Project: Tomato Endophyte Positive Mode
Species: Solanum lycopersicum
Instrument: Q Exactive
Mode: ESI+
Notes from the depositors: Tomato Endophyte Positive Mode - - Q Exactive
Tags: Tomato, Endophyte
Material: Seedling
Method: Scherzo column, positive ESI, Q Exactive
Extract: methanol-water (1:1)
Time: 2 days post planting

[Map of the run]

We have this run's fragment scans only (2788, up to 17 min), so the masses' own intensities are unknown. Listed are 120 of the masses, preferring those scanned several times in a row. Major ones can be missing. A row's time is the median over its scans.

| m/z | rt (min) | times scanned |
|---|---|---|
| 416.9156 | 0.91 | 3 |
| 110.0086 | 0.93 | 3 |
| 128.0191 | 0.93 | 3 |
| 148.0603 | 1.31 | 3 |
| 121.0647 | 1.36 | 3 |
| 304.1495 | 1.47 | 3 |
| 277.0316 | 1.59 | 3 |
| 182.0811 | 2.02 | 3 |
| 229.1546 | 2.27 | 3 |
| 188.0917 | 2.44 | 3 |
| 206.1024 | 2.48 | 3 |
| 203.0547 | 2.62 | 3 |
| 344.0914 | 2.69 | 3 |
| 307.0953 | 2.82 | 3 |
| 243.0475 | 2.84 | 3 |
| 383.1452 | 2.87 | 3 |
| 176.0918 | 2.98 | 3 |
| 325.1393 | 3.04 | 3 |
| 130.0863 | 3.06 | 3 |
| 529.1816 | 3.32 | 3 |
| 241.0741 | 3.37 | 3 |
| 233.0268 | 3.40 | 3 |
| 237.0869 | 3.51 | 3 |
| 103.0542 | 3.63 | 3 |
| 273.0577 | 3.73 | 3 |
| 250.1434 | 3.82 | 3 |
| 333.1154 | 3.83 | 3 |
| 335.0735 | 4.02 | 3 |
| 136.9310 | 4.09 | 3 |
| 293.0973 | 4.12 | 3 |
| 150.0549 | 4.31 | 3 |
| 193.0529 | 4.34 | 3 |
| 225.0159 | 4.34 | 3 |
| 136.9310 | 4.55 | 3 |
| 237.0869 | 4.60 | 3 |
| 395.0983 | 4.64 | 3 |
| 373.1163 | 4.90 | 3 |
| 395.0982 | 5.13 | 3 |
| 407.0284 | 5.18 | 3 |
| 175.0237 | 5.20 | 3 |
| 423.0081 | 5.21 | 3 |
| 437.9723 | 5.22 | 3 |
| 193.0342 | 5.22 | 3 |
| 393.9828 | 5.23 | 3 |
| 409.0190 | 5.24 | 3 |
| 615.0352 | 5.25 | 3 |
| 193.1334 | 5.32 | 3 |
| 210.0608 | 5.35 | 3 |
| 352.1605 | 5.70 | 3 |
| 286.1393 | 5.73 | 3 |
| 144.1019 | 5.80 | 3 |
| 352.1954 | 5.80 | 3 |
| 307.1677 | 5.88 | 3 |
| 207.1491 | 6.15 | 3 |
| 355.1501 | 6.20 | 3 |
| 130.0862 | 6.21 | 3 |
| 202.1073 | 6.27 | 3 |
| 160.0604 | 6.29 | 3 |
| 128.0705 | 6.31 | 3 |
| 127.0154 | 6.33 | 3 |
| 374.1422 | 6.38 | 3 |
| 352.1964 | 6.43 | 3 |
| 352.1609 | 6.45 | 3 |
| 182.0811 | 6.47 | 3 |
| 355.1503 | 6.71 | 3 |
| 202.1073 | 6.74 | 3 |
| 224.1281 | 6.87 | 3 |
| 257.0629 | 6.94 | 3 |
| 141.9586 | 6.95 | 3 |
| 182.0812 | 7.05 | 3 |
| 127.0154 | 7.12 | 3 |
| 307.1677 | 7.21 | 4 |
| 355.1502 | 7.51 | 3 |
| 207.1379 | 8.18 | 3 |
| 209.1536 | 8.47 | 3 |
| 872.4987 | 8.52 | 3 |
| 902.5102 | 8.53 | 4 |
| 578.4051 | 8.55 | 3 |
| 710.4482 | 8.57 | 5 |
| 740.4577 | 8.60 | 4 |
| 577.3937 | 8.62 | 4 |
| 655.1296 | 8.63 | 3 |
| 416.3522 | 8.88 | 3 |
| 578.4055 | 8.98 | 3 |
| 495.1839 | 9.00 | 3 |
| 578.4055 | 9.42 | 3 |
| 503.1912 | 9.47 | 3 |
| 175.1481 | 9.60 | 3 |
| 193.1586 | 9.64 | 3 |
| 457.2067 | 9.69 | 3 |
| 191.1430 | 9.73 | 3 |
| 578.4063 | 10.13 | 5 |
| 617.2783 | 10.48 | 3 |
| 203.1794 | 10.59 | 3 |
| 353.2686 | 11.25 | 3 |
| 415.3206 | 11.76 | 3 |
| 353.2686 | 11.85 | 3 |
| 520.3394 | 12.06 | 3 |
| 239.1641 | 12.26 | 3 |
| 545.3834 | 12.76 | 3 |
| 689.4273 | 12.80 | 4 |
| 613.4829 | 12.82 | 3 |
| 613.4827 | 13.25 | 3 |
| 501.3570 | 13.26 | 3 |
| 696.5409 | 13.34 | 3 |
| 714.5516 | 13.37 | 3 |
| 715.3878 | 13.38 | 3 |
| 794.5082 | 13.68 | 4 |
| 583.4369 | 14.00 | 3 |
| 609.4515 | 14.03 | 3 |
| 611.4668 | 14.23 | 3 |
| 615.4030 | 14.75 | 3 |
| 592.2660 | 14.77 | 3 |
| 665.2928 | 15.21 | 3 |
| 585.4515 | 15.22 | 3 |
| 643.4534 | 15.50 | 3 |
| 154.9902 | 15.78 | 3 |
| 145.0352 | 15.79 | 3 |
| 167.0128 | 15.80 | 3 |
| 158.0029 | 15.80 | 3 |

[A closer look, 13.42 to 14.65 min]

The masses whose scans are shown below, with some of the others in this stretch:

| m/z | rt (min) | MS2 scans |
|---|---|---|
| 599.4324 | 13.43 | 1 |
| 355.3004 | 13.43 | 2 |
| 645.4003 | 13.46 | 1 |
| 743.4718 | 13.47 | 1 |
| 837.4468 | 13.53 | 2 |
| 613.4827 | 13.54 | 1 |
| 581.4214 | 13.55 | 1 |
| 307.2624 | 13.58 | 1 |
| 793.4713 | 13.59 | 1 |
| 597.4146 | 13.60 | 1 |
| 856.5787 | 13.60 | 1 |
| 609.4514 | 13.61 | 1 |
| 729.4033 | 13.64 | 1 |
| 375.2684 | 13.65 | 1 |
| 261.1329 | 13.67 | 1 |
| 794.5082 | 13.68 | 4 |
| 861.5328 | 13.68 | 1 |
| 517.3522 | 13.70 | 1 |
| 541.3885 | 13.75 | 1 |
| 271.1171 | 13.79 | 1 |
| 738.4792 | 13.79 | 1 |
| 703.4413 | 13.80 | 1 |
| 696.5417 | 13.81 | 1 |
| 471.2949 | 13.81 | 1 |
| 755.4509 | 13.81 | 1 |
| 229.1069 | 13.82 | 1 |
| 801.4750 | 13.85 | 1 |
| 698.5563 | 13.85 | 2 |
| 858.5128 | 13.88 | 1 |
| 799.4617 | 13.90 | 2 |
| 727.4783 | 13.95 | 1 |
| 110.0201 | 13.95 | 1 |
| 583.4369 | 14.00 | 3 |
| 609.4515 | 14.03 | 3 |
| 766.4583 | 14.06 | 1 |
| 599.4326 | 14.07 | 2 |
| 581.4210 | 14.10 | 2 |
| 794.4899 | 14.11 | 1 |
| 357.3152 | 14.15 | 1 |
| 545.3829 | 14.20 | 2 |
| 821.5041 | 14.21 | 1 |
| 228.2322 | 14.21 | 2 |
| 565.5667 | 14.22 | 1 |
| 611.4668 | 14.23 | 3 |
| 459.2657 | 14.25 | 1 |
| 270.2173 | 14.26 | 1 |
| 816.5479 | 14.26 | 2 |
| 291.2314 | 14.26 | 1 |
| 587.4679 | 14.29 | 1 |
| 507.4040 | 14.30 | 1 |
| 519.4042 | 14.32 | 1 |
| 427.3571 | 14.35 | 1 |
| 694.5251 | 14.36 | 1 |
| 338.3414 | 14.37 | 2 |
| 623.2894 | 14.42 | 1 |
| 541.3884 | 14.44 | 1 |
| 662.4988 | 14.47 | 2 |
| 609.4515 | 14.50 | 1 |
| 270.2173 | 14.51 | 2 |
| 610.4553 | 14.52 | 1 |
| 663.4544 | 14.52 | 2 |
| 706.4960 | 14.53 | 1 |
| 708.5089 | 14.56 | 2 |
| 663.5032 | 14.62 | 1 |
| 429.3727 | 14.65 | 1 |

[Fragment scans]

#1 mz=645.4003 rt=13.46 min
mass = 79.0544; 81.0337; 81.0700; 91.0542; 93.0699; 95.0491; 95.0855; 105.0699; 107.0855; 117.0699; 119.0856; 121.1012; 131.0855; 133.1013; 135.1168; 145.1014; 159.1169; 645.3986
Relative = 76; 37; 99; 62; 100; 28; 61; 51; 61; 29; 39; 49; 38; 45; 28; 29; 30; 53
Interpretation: Tentative composition C37H57O9+. Another ion of the same compound would help confirm this.
Fragment ions:
79.0544 C6H7+
81.0337 C5H5O+
81.0700 C6H9+
91.0542 C7H7+
93.0699 C7H9+
95.0491 C6H7O+
95.0855 C7H11+
105.0699 C8H9+
107.0855 C8H11+
117.0699 C9H9+
119.0856 C9H11+
121.1012 C9H13+
131.0855 C10H11+
133.1013 C10H13+
135.1168 C10H15+
145.1014 C11H13+
159.1169 C12H15+
645.3986 C37H57O9+ (precursor)

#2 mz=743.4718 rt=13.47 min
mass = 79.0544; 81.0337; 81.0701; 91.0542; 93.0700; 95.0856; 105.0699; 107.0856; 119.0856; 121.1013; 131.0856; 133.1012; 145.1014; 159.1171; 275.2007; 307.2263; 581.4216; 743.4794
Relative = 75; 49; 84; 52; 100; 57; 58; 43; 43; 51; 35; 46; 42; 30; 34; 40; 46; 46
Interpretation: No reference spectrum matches. Tentative formulas, best first: C43H67O10+, score 0.66. The first would be C43H66O10 as [M+H]+. Assuming C43H67O10+: fragments: 581.4216 C37H57O5+, 307.2263 C19H31O3+, 275.2007 C18H27O2+, 159.1171 C12H15+, 145.1014 C11H13+, 133.1012 C10H13+, 131.0856 C10H11+, 121.1013 C9H13+, 119.0856 C9H11+, 107.0856 C8H11+, 105.0699 C8H9+, 95.0856 C7H11+, 93.0700 C7H9+, 91.0542 C7H7+, 81.0701 C6H9+, 81.0337 C5H5O+, 79.0544 C6H7+. Mass differences fit C6H10O5 to 581.4216.

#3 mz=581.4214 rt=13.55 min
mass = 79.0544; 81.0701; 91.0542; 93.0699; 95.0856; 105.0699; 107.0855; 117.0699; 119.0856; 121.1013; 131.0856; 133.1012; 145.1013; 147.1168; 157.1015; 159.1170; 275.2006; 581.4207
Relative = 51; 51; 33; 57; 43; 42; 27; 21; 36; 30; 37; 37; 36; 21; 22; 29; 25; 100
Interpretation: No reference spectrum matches. Tentative formulas, best first: C37H57O5+, score 0.74. Assuming C37H57O5+: assigned product ions: 275.2006 C18H27O2+, 159.1170 C12H15+, 157.1015 C12H13+, 147.1168 C11H15+, 145.1013 C11H13+, 133.1012 C10H13+, 131.0856 C10H11+, 121.1013 C9H13+, 119.0856 C9H11+, 117.0699 C9H9+, 107.0855 C8H11+, 105.0699 C8H9+, 95.0856 C7H11+, 93.0699 C7H9+, 91.0542 C7H7+, 81.0701 C6H9+, 79.0544 C6H7+.

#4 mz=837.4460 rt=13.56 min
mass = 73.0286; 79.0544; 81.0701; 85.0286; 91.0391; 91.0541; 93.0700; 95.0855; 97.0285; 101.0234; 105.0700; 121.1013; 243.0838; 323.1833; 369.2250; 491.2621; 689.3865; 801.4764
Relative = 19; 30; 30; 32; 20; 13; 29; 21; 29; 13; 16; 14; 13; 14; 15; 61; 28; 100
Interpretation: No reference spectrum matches. No formula scored well. Low-mass fragments fit 121.1013 C9H13+, 105.0700 C8H9+, 101.0234 C4H5O3+, 97.0285 C5H5O2+, 95.0855 C7H11+, 93.0700 C7H9+, 91.0541 C7H7+, 91.0391 C3H7O3+, 85.0286 C4H5O2+, 81.0701 C6H9+, 79.0544 C6H7+, 73.0286 C3H5O2+.

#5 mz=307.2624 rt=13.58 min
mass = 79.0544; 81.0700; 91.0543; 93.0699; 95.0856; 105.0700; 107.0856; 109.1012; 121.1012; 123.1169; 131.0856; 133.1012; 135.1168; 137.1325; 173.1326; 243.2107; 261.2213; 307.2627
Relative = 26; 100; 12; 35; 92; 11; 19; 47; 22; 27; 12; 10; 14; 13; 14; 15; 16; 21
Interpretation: C20H35O2+; most likely C20H34O2 as [M+H]+. No structure assigned. Likely class: Fatty Acyls.
Fragment ions:
79.0544 C6H7+
81.0700 C6H9+
91.0543 C7H7+
93.0699 C7H9+
95.0856 C7H11+
105.0700 C8H9+
107.0856 C8H11+
109.1012 C8H13+
121.1012 C9H13+
123.1169 C9H15+
131.0856 C10H11+
133.1012 C10H13+
135.1168 C10H15+
137.1325 C10H17+
243.2107 C18H27+
261.2213 C18H29O+ (C2H6O lost)
307.2627 C20H35O2+ (precursor)

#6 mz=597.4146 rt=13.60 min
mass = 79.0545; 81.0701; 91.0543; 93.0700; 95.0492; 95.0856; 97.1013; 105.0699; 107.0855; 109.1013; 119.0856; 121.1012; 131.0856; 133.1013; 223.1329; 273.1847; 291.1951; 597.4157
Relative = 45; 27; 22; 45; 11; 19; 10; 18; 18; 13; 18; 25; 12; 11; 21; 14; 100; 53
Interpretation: Tentative composition C37H57O6+.
Fragment ions:
79.0545 C6H7+
81.0701 C6H9+
91.0543 C7H7+
93.0700 C7H9+
95.0492 C6H7O+
95.0856 C7H11+
97.1013 C7H13+
105.0699 C8H9+
107.0855 C8H11+
109.1013 C8H13+
119.0856 C9H11+
121.1012 C9H13+
131.0856 C10H11+
133.1013 C10H13+
223.1329 C13H19O3+
273.1847 C18H25O2+
291.1951 C18H27O3+
597.4157 C37H57O6+ (precursor)

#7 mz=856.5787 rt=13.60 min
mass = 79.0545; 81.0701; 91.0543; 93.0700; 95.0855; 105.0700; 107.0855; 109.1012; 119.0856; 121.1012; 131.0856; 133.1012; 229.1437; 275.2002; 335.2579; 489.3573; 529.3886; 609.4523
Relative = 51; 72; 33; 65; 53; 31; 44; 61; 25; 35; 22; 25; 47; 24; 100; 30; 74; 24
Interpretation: C46H82NO13+; most likely C46H78O13 as [M+NH4]+. No structure assigned. Another ion of the same compound would help confirm this.
Fragment ions:
79.0545 C6H7+
81.0701 C6H9+
91.0543 C7H7+
93.0700 C7H9+
95.0855 C7H11+
105.0700 C8H9+
107.0855 C8H11+
109.1012 C8H13+
119.0856 C9H11+
121.1012 C9H13+
131.0856 C10H11+
133.1012 C10H13+
229.1437 C12H21O4+
275.2002 C18H27O2+
335.2579 C21H35O3+
489.3573 C30H49O5+
529.3886 C33H53O5+

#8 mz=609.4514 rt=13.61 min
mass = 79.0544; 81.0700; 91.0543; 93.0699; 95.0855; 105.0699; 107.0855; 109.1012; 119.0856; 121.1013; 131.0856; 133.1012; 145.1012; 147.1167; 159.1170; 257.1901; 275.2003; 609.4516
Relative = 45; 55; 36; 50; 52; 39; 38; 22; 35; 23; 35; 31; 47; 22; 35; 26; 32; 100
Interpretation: Tentative composition C39H61O5+.
Fragment ions:
79.0544 C6H7+
81.0700 C6H9+
91.0543 C7H7+
93.0699 C7H9+
95.0855 C7H11+
105.0699 C8H9+
107.0855 C8H11+
109.1012 C8H13+
119.0856 C9H11+
121.1013 C9H13+
131.0856 C10H11+
133.1012 C10H13+
145.1012 C11H13+
147.1167 C11H15+
159.1170 C12H15+
257.1901 C18H25O+
275.2003 C18H27O2+
609.4516 C39H61O5+ (precursor)

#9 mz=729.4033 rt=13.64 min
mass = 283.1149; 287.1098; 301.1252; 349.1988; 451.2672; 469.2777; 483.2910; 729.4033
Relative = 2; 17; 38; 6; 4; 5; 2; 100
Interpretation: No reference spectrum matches. Tentative formulas, best first: C35H62NaO14+, score 0.25.

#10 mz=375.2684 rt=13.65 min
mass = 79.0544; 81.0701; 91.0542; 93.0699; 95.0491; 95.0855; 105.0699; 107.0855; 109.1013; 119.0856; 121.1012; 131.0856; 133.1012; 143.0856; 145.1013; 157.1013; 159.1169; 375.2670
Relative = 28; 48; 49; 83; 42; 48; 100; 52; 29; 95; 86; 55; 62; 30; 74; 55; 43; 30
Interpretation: Tentative composition C27H35O+.
Ranked candidates:
3-hydroxy-10'-apo-alpha-carotenal, CC(C=CC=O)=CC=CC=C(C)C=CC=C(C)C=CC1C(C)=CC(O)CC1(C)C as [M+H-H2O]+ 13%
CC(C=CC=O)=CC=CC=C(C)C=CC=C(C)C=CC1C(C)=CC=CC1(C)C as [M+H]+ (in silico) 9%
none of these 78%
Fragment ions:
79.0544 C6H7+
81.0701 C6H9+
91.0542 C7H7+
93.0699 C7H9+
95.0491 C6H7O+
95.0855 C7H11+
105.0699 C8H9+
107.0855 C8H11+
109.1013 C8H13+
119.0856 C9H11+
121.1012 C9H13+
131.0856 C10H11+
133.1012 C10H13+
143.0856 C11H11+
145.1013 C11H13+
157.1013 C12H13+
159.1169 C12H15+
375.2670 C27H35O+ (precursor)

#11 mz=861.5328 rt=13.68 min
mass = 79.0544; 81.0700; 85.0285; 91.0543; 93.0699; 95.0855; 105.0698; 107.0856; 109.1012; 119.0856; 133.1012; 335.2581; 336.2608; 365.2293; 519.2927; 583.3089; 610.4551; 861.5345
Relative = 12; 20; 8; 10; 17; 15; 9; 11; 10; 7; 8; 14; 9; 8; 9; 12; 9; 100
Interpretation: Appears at about the same time as scan 7, and the two masses fit one molecule, C46H78O13, as [M+NH4]+ there and [M+Na]+ here. So this ion is probably C46H78NaO13+.
Fragment ions:
79.0544 C6H7+
81.0700 C6H9+
85.0285 C4H5O2+
91.0543 C7H7+
93.0699 C7H9+
95.0855 C7H11+
105.0698 C8H9+
107.0856 C8H11+
109.1012 C8H13+
119.0856 C9H11+
133.1012 C10H13+
335.2581 C21H35O3+
365.2293 C19H34NaO5+
519.2927 C27H44NaO8+
610.4551 C37H63NaO5+•
861.5345 C46H78NaO13+ (precursor)

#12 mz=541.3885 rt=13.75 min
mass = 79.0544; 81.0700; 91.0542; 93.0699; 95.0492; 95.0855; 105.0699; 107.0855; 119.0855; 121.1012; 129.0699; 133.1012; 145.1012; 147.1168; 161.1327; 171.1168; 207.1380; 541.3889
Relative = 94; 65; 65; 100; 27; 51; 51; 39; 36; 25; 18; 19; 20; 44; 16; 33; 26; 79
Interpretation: Tentative composition C34H53O5+.
Fragment ions:
79.0544 C6H7+
81.0700 C6H9+
91.0542 C7H7+
93.0699 C7H9+
95.0492 C6H7O+
95.0855 C7H11+
105.0699 C8H9+
107.0855 C8H11+
119.0855 C9H11+
121.1012 C9H13+
129.0699 C10H9+
133.1012 C10H13+
145.1012 C11H13+
147.1168 C11H15+
161.1327 C12H17+
171.1168 C13H15+
207.1380 C13H19O2+
541.3889 C34H53O5+ (precursor)

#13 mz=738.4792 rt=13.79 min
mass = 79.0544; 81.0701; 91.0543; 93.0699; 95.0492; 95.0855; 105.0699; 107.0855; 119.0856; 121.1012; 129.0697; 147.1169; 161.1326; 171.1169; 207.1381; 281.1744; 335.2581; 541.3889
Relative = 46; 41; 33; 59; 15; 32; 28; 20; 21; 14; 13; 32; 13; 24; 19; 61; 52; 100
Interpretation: Tentative composition C40H68NO11+. Another ion of the same compound would help confirm this.
Fragment ions:
79.0544 C6H7+
81.0701 C6H9+
91.0543 C7H7+
93.0699 C7H9+
95.0492 C6H7O+
95.0855 C7H11+
105.0699 C8H9+
107.0855 C8H11+
119.0856 C9H11+
121.1012 C9H13+
129.0697 C10H9+
147.1169 C11H15+
161.1326 C12H17+
171.1169 C13H15+
207.1381 C13H19O2+
281.1744 C16H25O4+
335.2581 C21H35O3+
541.3889 C34H53O5+

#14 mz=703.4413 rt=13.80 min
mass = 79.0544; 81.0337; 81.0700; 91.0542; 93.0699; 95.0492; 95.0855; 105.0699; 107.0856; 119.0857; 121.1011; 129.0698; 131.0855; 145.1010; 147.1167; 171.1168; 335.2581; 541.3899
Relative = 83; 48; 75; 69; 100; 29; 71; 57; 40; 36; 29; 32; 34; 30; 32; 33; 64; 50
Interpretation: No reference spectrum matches. Tentative formulas, best first: C40H63O10+, score 0.75. The first would be C40H62O10 as [M+H]+. Assuming C40H63O10+: assigned ions: 541.3899 C34H53O5+, 335.2581 C21H35O3+, 171.1168 C13H15+, 147.1167 C11H15+, 145.1010 C11H13+, 131.0855 C10H11+, 129.0698 C10H9+, 121.1011 C9H13+, 119.0857 C9H11+, 107.0856 C8H11+, 105.0699 C8H9+, 95.0855 C7H11+, 95.0492 C6H7O+, 93.0699 C7H9+, 91.0542 C7H7+, 81.0700 C6H9+, 81.0337 C5H5O+, 79.0544 C6H7+. Mass differences fit C6H10O5 to 541.3899.

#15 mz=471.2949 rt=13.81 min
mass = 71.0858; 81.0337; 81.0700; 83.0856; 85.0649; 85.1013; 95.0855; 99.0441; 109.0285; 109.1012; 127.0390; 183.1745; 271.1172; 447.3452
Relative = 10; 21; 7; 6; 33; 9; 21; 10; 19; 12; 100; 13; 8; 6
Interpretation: Tentative composition C25H43O8+.
Fragment ions:
71.0858 C5H11+
81.0337 C5H5O+
81.0700 C6H9+
83.0856 C6H11+
85.0649 C5H9O+
85.1013 C6H13+
95.0855 C7H11+
99.0441 C5H7O2+
109.0285 C6H5O2+
109.1012 C8H13+
127.0390 C6H7O3+
183.1745 C12H23O+
271.1172 C13H19O6+

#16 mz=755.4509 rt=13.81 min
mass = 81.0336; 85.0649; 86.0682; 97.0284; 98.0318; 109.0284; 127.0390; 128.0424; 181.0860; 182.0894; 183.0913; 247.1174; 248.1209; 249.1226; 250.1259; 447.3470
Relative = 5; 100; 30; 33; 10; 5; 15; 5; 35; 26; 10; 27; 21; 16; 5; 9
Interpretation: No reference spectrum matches. No formula scored well. Low-mass fragments fit 127.0390 C6H7O3+, 109.0284 C6H5O2+, 97.0284 C5H5O2+, 85.0649 C5H9O+, 81.0336 C5H5O+.

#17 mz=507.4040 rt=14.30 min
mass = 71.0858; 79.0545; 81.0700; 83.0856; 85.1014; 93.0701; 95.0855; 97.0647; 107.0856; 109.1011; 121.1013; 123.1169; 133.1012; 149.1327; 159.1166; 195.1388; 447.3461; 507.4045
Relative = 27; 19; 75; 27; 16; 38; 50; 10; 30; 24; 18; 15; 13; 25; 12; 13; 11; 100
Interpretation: Tentative composition C31H55O5+.
Fragment ions:
71.0858 C5H11+
79.0545 C6H7+
81.0700 C6H9+
83.0856 C6H11+
85.1014 C6H13+
93.0701 C7H9+
95.0855 C7H11+
97.0647 C6H9O+
107.0856 C8H11+
109.1011 C8H13+
121.1013 C9H13+
123.1169 C9H15+
133.1012 C10H13+
149.1327 C11H17+
159.1166 C12H15+
195.1388 C12H19O2+
447.3461 C28H47O4+ (C3H8O lost)
507.4045 C31H55O5+ (precursor)

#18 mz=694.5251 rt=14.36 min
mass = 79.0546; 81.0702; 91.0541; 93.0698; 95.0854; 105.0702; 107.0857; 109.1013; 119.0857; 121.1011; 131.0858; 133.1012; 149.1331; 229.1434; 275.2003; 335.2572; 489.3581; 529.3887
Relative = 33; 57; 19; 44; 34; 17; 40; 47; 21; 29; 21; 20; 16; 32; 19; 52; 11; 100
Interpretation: Tentative composition C40H72NO8+. A better scan would help confirm this.
Fragment ions:
79.0546 C6H7+
81.0702 C6H9+
91.0541 C7H7+
93.0698 C7H9+
95.0854 C7H11+
105.0702 C8H9+
107.0857 C8H11+
109.1013 C8H13+
119.0857 C9H11+
121.1011 C9H13+
131.0858 C10H11+
133.1012 C10H13+
149.1331 C11H17+
229.1434 C12H21O4+
275.2003 C18H27O2+
335.2572 C21H35O3+
489.3581 C30H49O5+

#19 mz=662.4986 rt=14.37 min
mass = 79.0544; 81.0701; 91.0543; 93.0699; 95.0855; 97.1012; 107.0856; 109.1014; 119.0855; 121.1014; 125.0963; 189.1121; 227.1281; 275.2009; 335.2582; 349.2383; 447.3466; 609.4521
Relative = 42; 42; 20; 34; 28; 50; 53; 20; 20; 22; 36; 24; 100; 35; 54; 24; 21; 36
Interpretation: C39H68NO7+; most likely C39H64O7 as [M+NH4]+. No structure assigned. A better scan would help confirm this.
Fragment ions:
79.0544 C6H7+
81.0701 C6H9+
91.0543 C7H7+
93.0699 C7H9+
95.0855 C7H11+
97.1012 C7H13+
107.0856 C8H11+
109.1014 C8H13+
119.0855 C9H11+
121.1014 C9H13+
125.0963 C8H13O+
189.1121 C9H17O4+
227.1281 C12H19O4+
275.2009 C18H27O2+
335.2582 C21H35O3+
349.2383 C21H33O4+
447.3466 C28H47O4+
609.4521 C39H61O5+ (2 H2O + NH3 lost)

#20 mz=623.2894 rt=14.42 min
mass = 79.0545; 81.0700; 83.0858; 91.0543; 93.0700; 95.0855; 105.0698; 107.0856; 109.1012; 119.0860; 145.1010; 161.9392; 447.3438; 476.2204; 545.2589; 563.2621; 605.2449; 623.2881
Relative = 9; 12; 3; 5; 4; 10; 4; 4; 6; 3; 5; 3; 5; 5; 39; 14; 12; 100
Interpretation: Tentative composition C36H39N4O6+. A better scan would help confirm this.

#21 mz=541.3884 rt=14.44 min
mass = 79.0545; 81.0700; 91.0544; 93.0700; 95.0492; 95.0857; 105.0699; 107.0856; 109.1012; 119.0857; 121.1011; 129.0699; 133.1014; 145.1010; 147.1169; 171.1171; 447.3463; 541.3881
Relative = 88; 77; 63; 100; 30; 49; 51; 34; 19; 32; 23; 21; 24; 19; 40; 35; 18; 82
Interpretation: Tentative composition C34H53O5+.
Fragment ions:
79.0545 C6H7+
81.0700 C6H9+
91.0544 C7H7+
93.0700 C7H9+
95.0492 C6H7O+
95.0857 C7H11+
105.0699 C8H9+
107.0856 C8H11+
109.1012 C8H13+
119.0857 C9H11+
121.1011 C9H13+
129.0699 C10H9+
133.1014 C10H13+
145.1010 C11H13+
147.1169 C11H15+
171.1171 C13H15+
447.3463 C28H47O4+ (C6H6O lost)
541.3881 C34H53O5+ (precursor)

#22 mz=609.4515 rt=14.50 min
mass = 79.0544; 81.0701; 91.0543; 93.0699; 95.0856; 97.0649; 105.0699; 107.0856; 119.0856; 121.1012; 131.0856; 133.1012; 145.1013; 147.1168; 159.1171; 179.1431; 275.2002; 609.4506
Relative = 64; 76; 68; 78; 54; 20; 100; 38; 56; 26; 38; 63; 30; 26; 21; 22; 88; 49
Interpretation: Appears at about the same time as scan 19, and together they fit one molecule, C39H64O7, as [M+NH4]+ there and [M+H-2H2O]+ here. The ion is then C39H61O5+.
Fragment ions:
79.0544 C6H7+
81.0701 C6H9+
91.0543 C7H7+
93.0699 C7H9+
95.0856 C7H11+
97.0649 C6H9O+
105.0699 C8H9+
107.0856 C8H11+
119.0856 C9H11+
121.1012 C9H13+
131.0856 C10H11+
133.1012 C10H13+
145.1013 C11H13+
147.1168 C11H15+
159.1171 C12H15+
179.1431 C12H19O+
275.2002 C18H27O2+
609.4506 C39H61O5+ (precursor)

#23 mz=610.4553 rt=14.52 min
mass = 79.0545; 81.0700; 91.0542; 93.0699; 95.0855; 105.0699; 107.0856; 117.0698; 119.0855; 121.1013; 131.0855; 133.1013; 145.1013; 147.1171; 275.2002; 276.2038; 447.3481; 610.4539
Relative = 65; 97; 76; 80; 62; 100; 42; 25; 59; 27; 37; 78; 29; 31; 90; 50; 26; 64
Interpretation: Tentative composition C39H61O5+.

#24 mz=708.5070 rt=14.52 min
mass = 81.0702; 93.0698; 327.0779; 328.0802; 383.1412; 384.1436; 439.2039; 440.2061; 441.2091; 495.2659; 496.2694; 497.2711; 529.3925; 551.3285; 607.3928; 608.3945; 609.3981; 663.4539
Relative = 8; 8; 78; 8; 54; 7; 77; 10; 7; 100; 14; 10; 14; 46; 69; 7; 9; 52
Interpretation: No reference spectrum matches. No formula scored well. Low-mass fragments fit 93.0698 C7H9+, 81.0702 C6H9+.

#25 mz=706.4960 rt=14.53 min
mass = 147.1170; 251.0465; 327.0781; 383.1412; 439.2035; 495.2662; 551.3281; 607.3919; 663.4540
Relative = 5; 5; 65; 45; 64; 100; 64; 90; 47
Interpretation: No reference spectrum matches. Tentative formulas, best first: C44H69NO4P+, score 0.11.

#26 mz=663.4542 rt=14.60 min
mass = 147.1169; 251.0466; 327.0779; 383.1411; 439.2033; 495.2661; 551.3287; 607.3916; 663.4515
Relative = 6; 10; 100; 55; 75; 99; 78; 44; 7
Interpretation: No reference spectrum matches. Tentative formulas, best first: C42H64O4P+, score 0.41. Mass differences fit C4H8 to 607.3916. Low-mass fragments fit 147.1169 C11H15+.

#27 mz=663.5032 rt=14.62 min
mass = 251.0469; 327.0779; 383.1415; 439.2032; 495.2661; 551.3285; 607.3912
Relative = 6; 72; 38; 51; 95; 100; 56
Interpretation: Tentative composition C39H68NO7+. What was isolated is the M+1 isotope of that ion.

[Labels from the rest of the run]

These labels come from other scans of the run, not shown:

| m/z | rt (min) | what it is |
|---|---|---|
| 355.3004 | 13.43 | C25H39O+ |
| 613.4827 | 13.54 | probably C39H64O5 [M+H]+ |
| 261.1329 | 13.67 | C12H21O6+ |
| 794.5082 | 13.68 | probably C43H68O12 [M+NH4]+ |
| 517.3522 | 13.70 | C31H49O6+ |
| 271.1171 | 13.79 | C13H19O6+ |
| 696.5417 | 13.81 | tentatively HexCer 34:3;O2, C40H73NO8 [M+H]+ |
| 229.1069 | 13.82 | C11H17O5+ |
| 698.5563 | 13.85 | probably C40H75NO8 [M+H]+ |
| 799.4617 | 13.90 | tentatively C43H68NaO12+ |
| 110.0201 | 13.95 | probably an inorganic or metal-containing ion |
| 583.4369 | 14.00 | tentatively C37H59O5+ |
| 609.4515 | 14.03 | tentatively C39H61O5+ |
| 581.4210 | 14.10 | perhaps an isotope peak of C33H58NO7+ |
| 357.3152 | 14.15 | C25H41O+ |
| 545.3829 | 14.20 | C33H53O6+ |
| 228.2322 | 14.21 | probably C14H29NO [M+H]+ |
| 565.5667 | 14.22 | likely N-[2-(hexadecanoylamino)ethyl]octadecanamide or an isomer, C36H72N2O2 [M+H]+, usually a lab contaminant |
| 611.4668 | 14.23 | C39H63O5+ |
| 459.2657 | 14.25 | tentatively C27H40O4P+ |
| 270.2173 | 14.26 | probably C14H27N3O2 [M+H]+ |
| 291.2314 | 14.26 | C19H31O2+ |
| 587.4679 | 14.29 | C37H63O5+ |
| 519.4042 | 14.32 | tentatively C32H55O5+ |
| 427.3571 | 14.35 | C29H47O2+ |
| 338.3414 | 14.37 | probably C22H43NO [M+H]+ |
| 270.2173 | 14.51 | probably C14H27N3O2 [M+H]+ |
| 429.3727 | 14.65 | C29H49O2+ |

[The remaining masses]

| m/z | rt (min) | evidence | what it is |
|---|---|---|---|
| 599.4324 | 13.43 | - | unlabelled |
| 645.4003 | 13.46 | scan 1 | tentatively C37H57O9+ |
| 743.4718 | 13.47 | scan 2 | unlabelled |
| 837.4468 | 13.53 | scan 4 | unlabelled |
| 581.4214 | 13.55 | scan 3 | unlabelled |
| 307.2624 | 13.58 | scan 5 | probably C20H34O2 [M+H]+ |
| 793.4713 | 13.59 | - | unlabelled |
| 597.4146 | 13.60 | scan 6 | tentatively C37H57O6+ |
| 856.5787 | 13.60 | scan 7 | probably C46H78O13 [M+NH4]+ |
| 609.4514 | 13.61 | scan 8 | tentatively C39H61O5+ |
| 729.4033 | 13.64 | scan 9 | unlabelled |
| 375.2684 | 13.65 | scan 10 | tentatively C27H35O+ |
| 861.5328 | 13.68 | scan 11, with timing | probably [M+Na]+ of the molecule that gives 856.5787 (C46H78O13) |
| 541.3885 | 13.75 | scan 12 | tentatively C34H53O5+ |
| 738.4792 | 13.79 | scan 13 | tentatively C40H68NO11+ |
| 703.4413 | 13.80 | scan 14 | unlabelled |
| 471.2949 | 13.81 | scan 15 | tentatively C25H43O8+ |
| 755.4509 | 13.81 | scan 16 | unlabelled |
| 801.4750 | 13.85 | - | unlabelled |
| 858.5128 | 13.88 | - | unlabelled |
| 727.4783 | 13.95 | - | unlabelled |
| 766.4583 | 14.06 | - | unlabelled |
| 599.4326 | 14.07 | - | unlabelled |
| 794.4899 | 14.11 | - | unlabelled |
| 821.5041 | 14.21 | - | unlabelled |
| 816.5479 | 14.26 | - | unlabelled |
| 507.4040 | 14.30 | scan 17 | tentatively C31H55O5+ |
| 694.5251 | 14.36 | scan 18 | tentatively C40H72NO8+ |
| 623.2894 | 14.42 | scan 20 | tentatively C36H39N4O6+ |
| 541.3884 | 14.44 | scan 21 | tentatively C34H53O5+ |
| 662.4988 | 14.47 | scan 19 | probably C39H64O7 [M+NH4]+ |
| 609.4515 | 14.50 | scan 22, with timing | probably [M+H-2H2O]+ of the molecule that gives 662.4988 (C39H64O7) |
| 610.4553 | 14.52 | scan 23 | perhaps an isotope peak of C39H61O5+ |
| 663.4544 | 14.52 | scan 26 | unlabelled |
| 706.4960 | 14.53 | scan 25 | unlabelled |
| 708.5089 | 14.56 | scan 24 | unlabelled |
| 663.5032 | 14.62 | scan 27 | perhaps an isotope peak of C39H68NO7+ |

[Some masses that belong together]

- At 13.60 min, 2 masses probably come from one molecule, C46H78O13: 856.5787 [M+NH4]+ and 861.5328 [M+Na]+.
- At 14.47 min, 2 masses probably come from one molecule, C39H64O7: 662.4988 [M+NH4]+ and 609.4515 [M+H-2H2O]+.